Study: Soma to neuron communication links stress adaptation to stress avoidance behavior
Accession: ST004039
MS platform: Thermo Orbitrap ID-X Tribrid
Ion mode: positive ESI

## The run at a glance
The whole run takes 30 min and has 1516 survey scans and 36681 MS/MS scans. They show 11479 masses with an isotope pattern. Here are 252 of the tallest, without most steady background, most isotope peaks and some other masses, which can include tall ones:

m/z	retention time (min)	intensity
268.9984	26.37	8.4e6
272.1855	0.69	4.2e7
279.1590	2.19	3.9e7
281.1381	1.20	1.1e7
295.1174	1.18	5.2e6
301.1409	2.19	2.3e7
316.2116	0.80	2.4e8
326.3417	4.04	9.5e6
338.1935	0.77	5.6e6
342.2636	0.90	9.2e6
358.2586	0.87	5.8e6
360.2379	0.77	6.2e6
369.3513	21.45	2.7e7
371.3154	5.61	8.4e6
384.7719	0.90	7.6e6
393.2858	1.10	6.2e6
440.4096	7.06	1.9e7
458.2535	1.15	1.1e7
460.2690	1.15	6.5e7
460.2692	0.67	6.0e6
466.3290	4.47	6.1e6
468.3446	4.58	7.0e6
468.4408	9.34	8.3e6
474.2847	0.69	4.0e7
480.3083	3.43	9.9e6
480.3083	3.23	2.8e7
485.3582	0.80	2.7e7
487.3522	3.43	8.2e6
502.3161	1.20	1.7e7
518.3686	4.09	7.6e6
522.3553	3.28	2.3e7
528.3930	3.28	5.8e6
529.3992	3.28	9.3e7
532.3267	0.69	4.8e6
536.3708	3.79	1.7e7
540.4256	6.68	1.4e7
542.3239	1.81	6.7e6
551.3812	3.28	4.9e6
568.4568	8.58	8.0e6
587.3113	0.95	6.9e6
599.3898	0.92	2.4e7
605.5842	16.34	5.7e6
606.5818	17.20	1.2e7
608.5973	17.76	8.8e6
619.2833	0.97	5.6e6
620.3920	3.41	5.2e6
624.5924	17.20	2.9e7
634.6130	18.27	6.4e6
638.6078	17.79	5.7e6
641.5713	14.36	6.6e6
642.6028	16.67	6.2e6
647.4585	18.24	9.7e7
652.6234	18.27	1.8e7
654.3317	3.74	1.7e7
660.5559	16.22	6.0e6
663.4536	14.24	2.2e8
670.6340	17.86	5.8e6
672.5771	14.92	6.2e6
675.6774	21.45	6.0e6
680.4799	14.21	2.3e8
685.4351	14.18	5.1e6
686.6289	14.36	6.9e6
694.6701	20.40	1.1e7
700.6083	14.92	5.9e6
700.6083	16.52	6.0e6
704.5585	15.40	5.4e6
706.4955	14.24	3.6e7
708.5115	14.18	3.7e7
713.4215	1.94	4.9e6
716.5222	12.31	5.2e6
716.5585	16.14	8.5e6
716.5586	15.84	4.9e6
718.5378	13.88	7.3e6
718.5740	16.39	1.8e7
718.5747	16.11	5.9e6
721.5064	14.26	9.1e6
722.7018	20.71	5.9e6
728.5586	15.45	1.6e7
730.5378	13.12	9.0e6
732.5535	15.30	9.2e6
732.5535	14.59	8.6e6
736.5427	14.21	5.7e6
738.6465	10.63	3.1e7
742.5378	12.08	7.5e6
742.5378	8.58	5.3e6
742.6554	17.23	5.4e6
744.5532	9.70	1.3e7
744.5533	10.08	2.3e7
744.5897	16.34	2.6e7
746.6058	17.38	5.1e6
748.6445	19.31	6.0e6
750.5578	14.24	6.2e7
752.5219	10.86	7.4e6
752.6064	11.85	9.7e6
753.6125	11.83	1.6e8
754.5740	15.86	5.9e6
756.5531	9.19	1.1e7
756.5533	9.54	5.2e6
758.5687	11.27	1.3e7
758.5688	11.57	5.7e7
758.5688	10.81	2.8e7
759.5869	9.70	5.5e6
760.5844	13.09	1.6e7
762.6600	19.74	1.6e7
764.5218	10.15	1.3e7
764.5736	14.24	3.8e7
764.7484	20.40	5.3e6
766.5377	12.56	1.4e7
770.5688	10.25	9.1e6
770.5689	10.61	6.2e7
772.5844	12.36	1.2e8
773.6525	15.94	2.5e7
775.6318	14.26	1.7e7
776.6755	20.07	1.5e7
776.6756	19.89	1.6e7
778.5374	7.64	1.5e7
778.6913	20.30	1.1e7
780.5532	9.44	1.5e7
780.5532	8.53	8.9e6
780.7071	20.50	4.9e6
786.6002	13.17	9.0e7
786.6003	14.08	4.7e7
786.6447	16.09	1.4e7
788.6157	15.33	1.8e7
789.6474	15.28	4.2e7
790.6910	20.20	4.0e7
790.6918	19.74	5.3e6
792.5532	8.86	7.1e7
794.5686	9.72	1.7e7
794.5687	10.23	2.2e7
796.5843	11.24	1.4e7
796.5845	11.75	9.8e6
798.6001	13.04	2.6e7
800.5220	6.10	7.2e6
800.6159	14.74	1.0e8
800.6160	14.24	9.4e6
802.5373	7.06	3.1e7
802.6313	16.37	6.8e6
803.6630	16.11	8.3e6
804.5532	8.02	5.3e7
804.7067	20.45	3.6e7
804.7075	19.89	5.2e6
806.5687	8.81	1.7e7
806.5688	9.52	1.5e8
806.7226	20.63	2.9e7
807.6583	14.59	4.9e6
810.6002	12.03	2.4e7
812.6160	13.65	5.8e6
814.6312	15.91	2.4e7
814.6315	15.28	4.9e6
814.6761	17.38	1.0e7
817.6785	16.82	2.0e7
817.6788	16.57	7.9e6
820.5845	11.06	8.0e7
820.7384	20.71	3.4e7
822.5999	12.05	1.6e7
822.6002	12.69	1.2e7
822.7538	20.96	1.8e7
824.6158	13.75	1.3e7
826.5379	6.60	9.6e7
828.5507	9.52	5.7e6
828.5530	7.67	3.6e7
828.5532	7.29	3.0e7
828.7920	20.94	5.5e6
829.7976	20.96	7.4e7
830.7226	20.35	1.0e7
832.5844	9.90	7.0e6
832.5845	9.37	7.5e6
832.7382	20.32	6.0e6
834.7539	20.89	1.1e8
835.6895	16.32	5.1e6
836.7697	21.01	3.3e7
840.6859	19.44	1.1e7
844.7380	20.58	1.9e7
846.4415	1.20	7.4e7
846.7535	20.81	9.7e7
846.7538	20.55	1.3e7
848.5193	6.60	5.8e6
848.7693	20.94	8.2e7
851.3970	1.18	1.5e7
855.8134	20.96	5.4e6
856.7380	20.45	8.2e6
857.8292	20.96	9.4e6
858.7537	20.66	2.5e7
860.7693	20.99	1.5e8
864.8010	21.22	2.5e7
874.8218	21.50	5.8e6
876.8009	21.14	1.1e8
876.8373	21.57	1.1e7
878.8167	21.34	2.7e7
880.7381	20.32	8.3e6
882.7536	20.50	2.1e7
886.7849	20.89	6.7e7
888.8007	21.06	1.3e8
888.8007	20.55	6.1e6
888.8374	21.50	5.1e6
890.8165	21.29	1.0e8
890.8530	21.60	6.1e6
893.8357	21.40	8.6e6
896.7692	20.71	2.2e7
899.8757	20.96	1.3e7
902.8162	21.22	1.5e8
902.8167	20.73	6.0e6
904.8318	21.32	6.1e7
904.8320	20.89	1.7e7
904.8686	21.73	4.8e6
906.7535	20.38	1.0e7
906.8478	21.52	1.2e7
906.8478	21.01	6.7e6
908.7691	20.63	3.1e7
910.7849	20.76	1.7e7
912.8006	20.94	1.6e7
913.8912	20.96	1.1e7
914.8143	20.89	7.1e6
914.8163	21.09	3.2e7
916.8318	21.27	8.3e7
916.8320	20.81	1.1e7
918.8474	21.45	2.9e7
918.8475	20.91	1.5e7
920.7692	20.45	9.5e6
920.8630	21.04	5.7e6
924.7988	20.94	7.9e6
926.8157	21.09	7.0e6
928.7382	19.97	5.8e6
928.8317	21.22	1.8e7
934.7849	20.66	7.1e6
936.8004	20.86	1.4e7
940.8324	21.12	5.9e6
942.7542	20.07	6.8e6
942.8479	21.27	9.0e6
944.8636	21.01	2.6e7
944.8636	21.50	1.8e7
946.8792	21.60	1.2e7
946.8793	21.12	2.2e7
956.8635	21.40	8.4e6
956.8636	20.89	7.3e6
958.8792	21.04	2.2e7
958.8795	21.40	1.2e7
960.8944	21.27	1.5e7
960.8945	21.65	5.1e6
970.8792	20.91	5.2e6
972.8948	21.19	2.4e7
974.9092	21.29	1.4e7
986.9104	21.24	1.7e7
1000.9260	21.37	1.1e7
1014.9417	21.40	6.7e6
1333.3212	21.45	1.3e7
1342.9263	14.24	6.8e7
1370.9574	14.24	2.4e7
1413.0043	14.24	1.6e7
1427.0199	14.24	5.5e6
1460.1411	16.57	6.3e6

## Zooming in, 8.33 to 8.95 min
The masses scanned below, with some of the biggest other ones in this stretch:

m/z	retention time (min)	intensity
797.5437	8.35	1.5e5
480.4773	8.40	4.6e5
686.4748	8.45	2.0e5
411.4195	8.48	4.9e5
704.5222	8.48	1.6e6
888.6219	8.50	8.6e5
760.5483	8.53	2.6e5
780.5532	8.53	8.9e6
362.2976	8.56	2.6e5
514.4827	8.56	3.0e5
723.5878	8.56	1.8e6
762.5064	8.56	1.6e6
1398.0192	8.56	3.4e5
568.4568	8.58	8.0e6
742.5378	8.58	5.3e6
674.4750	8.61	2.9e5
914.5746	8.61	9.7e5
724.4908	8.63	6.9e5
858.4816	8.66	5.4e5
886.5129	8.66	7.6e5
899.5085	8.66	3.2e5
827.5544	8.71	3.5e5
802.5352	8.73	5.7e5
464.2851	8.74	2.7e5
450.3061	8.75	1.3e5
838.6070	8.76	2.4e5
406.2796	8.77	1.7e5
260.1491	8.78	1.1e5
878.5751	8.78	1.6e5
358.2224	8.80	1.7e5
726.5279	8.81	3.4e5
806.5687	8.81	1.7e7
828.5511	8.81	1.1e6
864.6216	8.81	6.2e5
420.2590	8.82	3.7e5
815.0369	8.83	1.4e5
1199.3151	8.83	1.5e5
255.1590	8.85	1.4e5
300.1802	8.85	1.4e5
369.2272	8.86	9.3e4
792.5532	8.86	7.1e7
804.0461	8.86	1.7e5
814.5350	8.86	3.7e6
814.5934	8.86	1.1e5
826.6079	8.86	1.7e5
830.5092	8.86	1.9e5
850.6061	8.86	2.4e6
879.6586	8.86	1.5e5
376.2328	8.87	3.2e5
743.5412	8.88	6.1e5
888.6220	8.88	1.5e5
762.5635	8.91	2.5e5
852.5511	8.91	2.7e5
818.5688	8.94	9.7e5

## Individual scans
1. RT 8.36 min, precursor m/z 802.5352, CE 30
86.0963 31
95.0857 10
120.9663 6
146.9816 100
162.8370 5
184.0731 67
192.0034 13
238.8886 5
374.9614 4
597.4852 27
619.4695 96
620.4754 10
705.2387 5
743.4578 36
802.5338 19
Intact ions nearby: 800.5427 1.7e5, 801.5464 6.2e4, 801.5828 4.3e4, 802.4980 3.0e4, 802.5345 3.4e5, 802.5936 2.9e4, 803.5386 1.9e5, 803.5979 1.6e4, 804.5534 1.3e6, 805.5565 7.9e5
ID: C44H78NNaO8P+; most likely C44H78NO8P as [M+Na]+. No structure assigned. Class: Glycerophospholipids.
Peaks:
- m/z 802.5338 C44H78NNaO8P+ (precursor)
- m/z 192.0034 C3H8NNaO5P+
- m/z 146.9816 C2H5NaO4P+
- m/z 95.0857 C7H11+
- m/z 86.0963 C5H12N+

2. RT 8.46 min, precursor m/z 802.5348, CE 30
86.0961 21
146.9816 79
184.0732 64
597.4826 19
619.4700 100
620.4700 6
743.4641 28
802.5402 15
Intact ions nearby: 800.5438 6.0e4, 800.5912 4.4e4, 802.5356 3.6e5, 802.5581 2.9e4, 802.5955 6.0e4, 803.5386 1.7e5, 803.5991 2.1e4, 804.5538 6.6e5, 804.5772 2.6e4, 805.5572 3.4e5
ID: C44H78NNaO8P+; most likely C44H78NO8P as [M+Na]+. No structure assigned. Class: Glycerophospholipids.
Peaks:
- m/z 802.5402 C44H78NNaO8P+ (precursor)
- m/z 146.9816 C2H5NaO4P+
- m/z 86.0961 C5H12N+

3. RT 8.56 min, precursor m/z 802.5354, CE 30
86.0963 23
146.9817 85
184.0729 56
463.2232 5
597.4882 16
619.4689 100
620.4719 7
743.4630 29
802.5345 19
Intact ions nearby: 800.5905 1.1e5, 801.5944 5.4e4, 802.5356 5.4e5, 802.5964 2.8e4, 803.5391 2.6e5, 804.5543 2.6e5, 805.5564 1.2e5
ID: C44H78NNaO8P+; most likely C44H78NO8P as [M+Na]+. No structure assigned. Class: Glycerophospholipids.
Peaks:
- m/z 802.5345 C44H78NNaO8P+ (precursor)
- m/z 743.4630 C41H69NaO8P+ loss of C3H9N
- m/z 597.4882 C39H65O4+
- m/z 463.2232 C25H36O6P+
- m/z 146.9817 C2H5NaO4P+
- m/z 86.0963 C5H12N+

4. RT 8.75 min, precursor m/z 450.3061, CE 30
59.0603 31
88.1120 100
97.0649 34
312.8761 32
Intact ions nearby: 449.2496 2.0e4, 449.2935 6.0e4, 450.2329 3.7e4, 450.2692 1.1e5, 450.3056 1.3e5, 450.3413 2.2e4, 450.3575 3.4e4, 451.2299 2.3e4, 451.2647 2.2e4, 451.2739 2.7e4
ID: Best ion formula, uncertain: C22H44NO8+. Another ion of the same compound would help confirm this. The spectrum may be mixed.
Peaks:
- m/z 97.0649 C6H9O+
- m/z 88.1120 C5H14N+

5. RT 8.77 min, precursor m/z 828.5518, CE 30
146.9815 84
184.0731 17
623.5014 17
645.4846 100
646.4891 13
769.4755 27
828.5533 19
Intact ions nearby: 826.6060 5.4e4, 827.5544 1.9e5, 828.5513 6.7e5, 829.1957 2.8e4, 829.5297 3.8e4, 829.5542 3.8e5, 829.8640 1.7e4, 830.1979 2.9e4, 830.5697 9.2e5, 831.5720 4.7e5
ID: C46H80NNaO8P+; most likely C46H80NO8P as [M+Na]+. No structure assigned. Class: Glycerophospholipids.
Peaks:
- m/z 828.5533 C46H80NNaO8P+ (precursor)
- m/z 769.4755 C43H71NaO8P+ loss of C3H9N
- m/z 146.9815 C2H5NaO4P+

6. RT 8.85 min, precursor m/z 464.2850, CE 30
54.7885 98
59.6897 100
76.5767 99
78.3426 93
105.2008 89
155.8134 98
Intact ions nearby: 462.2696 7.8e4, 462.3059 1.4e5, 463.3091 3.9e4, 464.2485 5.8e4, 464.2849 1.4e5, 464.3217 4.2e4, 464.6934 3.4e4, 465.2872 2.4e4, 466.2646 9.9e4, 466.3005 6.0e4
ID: Best ion formula, uncertain: C22H42NO9+. Another ion of the same compound would help confirm this. Some main peaks are unassigned, so the spectrum may be mixed.

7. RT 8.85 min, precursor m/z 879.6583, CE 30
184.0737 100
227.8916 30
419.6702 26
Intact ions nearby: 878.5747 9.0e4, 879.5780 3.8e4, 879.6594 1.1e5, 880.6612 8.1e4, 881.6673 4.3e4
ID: Probably PC 42:6, C50H88NO8P, as [M+NH4]+.
Peaks:
- m/z 184.0737 C5H15NO4P+

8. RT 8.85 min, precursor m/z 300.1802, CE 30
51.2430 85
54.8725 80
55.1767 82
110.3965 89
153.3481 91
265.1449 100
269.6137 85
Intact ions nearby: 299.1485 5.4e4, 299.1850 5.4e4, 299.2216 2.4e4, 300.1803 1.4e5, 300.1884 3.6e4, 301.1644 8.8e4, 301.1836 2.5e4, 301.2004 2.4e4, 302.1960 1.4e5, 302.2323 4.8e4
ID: Ion formula C15H26NO5+; adduct and structure open. A better scan would help confirm this. Some main peaks are unassigned, so the spectrum may be mixed.

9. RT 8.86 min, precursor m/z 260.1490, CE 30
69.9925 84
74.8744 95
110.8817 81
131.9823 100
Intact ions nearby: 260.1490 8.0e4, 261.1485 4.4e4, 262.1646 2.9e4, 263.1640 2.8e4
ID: Best ion formula, uncertain: C12H22NO5+. A better scan would help confirm this. Some main peaks are unassigned, so the spectrum may be mixed.

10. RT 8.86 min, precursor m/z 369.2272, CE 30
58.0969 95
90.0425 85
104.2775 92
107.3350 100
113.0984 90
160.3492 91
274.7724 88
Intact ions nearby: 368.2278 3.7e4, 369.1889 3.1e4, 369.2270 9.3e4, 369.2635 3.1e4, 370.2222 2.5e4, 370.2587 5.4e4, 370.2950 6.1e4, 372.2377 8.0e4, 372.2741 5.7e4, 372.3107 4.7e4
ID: Best ion formula, uncertain: C20H33O6+. Another ion of the same compound would help confirm this. Some main peaks are unassigned, so the spectrum may be mixed.

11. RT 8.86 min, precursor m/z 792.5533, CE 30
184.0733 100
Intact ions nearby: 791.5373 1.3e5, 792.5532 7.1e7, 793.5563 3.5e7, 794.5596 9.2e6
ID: Best ion formula, uncertain: C45H79NO8P+.
Peaks:
- m/z 184.0733 C5H15NO4P+

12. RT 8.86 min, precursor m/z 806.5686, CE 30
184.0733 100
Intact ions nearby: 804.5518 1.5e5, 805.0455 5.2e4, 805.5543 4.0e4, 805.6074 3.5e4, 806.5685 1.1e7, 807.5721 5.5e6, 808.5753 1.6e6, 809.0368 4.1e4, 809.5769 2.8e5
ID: Lipid PC 38:6 (C46H80NO8P, [M+H]+); chains and positions are not fixed.
Peaks:
- m/z 184.0733 C5H15NO4P+

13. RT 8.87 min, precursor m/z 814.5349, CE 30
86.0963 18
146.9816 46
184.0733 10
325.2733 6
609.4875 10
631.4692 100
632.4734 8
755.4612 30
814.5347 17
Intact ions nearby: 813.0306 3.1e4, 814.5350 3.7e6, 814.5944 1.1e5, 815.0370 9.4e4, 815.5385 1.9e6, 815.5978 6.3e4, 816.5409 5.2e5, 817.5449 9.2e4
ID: Comes out with scan 11, and together they fit one molecule, C45H78NO8P, as [M+H]+ there and [M+Na]+ here. That would make the ion C45H78NNaO8P+.
Peaks:
- m/z 814.5347 C45H78NNaO8P+ (precursor)
- m/z 755.4612 C42H69NaO8P+ loss of C3H9N
- m/z 609.4875 C40H65O4+
- m/z 325.2733 C20H37O3+
- m/z 146.9816 C2H5NaO4P+
- m/z 86.0963 C5H12N+

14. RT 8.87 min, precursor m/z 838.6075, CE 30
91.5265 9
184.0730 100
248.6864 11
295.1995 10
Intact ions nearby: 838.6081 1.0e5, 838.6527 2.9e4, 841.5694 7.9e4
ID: Best ion formula, uncertain: C46H85N3O8P+. Another ion of the same compound would help confirm this.
Peaks:
- m/z 184.0730 C5H15NO4P+

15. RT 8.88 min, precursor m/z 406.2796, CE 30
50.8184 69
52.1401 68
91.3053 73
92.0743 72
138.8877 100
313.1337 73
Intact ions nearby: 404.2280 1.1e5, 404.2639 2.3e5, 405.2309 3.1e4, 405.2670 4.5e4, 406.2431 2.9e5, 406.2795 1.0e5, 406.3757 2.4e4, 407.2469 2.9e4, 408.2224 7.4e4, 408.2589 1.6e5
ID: Best ion formula, uncertain: C20H40NO7+. Another ion of the same compound would help confirm this. Some main peaks are unassigned, so the spectrum may be mixed. The spectrum may be mixed.

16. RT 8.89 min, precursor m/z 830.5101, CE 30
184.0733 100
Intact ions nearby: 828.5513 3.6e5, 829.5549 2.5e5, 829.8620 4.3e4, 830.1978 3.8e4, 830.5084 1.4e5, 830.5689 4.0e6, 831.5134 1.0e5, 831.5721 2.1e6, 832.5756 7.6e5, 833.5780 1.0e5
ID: Comes out with scan 13, and together they fit one molecule, C45H78NO8P, as [M+Na]+ there and [M+K]+ here. That would make the ion C45H78KNO8P+.

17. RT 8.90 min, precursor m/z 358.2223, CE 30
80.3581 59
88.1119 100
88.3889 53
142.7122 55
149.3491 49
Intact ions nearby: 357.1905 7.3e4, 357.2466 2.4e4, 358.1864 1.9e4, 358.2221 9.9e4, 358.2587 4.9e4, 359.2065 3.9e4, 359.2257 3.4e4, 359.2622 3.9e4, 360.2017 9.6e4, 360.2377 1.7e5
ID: Best ion formula, uncertain: C18H32NO6+. Another ion of the same compound would help confirm this. Some main peaks are unassigned, so the spectrum may be mixed.

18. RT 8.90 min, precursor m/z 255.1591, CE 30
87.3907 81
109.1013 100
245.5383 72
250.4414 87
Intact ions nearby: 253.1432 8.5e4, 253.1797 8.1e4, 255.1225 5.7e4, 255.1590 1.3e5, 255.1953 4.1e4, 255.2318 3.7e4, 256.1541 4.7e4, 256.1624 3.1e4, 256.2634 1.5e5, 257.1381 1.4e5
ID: Ion formula C14H23O4+; adduct and structure open. A better scan would help confirm this. Some main peaks are unassigned, so the spectrum may be mixed. The spectrum may be mixed.

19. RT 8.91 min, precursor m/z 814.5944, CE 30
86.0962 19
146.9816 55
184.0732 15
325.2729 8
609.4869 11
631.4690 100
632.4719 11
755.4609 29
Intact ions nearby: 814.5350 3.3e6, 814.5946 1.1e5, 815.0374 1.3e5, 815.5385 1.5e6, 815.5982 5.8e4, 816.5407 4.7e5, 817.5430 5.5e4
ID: Best ion formula, uncertain: C45H85NO9P+. The spectrum may be mixed.
Peaks:
- m/z 631.4690 C35H68O7P+
- m/z 609.4869 C36H68NO4P+•
- m/z 325.2729 C20H37O3+
- m/z 184.0732 C5H15NO4P+
- m/z 86.0962 C5H12N+

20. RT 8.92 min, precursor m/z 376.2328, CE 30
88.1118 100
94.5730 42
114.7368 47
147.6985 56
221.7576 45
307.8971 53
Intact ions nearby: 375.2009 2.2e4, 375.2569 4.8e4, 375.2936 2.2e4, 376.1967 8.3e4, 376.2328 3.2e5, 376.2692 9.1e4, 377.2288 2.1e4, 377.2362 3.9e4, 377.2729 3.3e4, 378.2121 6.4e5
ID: Best ion formula, uncertain: C18H34NO7+. A better scan would help confirm this. Some main peaks are unassigned, so the spectrum may be mixed.

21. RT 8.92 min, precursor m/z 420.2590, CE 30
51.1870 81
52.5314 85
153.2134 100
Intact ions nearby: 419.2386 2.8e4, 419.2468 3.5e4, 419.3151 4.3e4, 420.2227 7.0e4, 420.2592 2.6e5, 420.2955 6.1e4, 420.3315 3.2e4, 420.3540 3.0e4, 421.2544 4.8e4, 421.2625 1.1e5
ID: Best ion formula, uncertain: C20H38NO8+. Another ion of the same compound would help confirm this. Some main peaks are unassigned, so the spectrum may be mixed.

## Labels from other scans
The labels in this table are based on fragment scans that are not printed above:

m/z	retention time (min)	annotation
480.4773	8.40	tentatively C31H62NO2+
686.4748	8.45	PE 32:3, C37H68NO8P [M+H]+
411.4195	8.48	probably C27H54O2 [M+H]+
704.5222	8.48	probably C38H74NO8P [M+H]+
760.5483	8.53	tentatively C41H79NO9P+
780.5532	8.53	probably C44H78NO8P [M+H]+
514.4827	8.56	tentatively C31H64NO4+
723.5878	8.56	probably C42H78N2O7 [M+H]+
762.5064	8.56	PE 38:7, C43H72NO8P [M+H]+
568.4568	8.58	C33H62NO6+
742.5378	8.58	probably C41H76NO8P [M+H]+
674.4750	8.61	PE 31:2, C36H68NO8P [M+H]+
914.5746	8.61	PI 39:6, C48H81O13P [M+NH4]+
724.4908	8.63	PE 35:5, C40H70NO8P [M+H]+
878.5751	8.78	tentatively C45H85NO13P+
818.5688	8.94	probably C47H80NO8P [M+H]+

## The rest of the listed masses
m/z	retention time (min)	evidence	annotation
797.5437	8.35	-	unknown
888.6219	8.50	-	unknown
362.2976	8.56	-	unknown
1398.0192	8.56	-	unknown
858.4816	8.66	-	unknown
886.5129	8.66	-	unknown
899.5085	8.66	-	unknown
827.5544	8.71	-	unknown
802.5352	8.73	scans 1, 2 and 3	probably C44H78NO8P [M+Na]+
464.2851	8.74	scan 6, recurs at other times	tentatively C22H42NO9+ (the spectrum may be mixed) (perhaps background, or a peak's tail)
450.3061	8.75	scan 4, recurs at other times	tentatively C22H44NO8+ (the spectrum may be mixed) (perhaps background, or a peak's tail)
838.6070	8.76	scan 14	tentatively C46H85N3O8P+
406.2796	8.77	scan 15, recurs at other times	tentatively C20H40NO7+ (the spectrum may be mixed) (perhaps background, or a peak's tail)
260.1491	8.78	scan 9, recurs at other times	tentatively C12H22NO5+ (the spectrum may be mixed) (perhaps background, or a peak's tail)
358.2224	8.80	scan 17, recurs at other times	tentatively C18H32NO6+ (the spectrum may be mixed) (perhaps background, or a peak's tail)
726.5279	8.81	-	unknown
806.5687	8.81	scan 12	PC 38:6, C46H80NO8P [M+H]+
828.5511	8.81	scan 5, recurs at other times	probably C46H80NO8P [M+Na]+ (perhaps background, or a peak's tail)
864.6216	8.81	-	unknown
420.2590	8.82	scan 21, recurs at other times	tentatively C20H38NO8+ (the spectrum may be mixed) (perhaps background, or a peak's tail)
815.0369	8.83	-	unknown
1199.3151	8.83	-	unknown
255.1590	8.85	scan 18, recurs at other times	probably C14H23O4+ (the spectrum may be mixed) (perhaps background, or a peak's tail)
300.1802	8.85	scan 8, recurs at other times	probably C15H26NO5+ (the spectrum may be mixed) (perhaps background, or a peak's tail)
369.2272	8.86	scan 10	tentatively C20H33O6+ (the spectrum may be mixed)
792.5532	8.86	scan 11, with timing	probably [M+H]+ of the molecule that gives 814.5350 (C45H78NO8P)
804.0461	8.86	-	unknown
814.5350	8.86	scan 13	probably C45H78NO8P [M+Na]+
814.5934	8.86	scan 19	tentatively C45H85NO9P+ (the spectrum may be mixed)
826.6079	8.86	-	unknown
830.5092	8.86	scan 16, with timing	probably [M+K]+ of the molecule that gives 814.5350 (C45H78NO8P)
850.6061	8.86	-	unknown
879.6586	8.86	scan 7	likely PC 42:6, C50H88NO8P [M+NH4]+
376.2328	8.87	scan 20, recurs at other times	tentatively C18H34NO7+ (the spectrum may be mixed) (perhaps background, or a peak's tail)
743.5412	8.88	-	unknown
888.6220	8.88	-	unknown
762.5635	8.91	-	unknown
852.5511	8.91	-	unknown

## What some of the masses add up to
- At 8.86 min, 3 masses probably come from one molecule, C45H78NO8P: 814.5350 [M+Na]+, 792.5532 [M+H]+ and 830.5092 [M+K]+.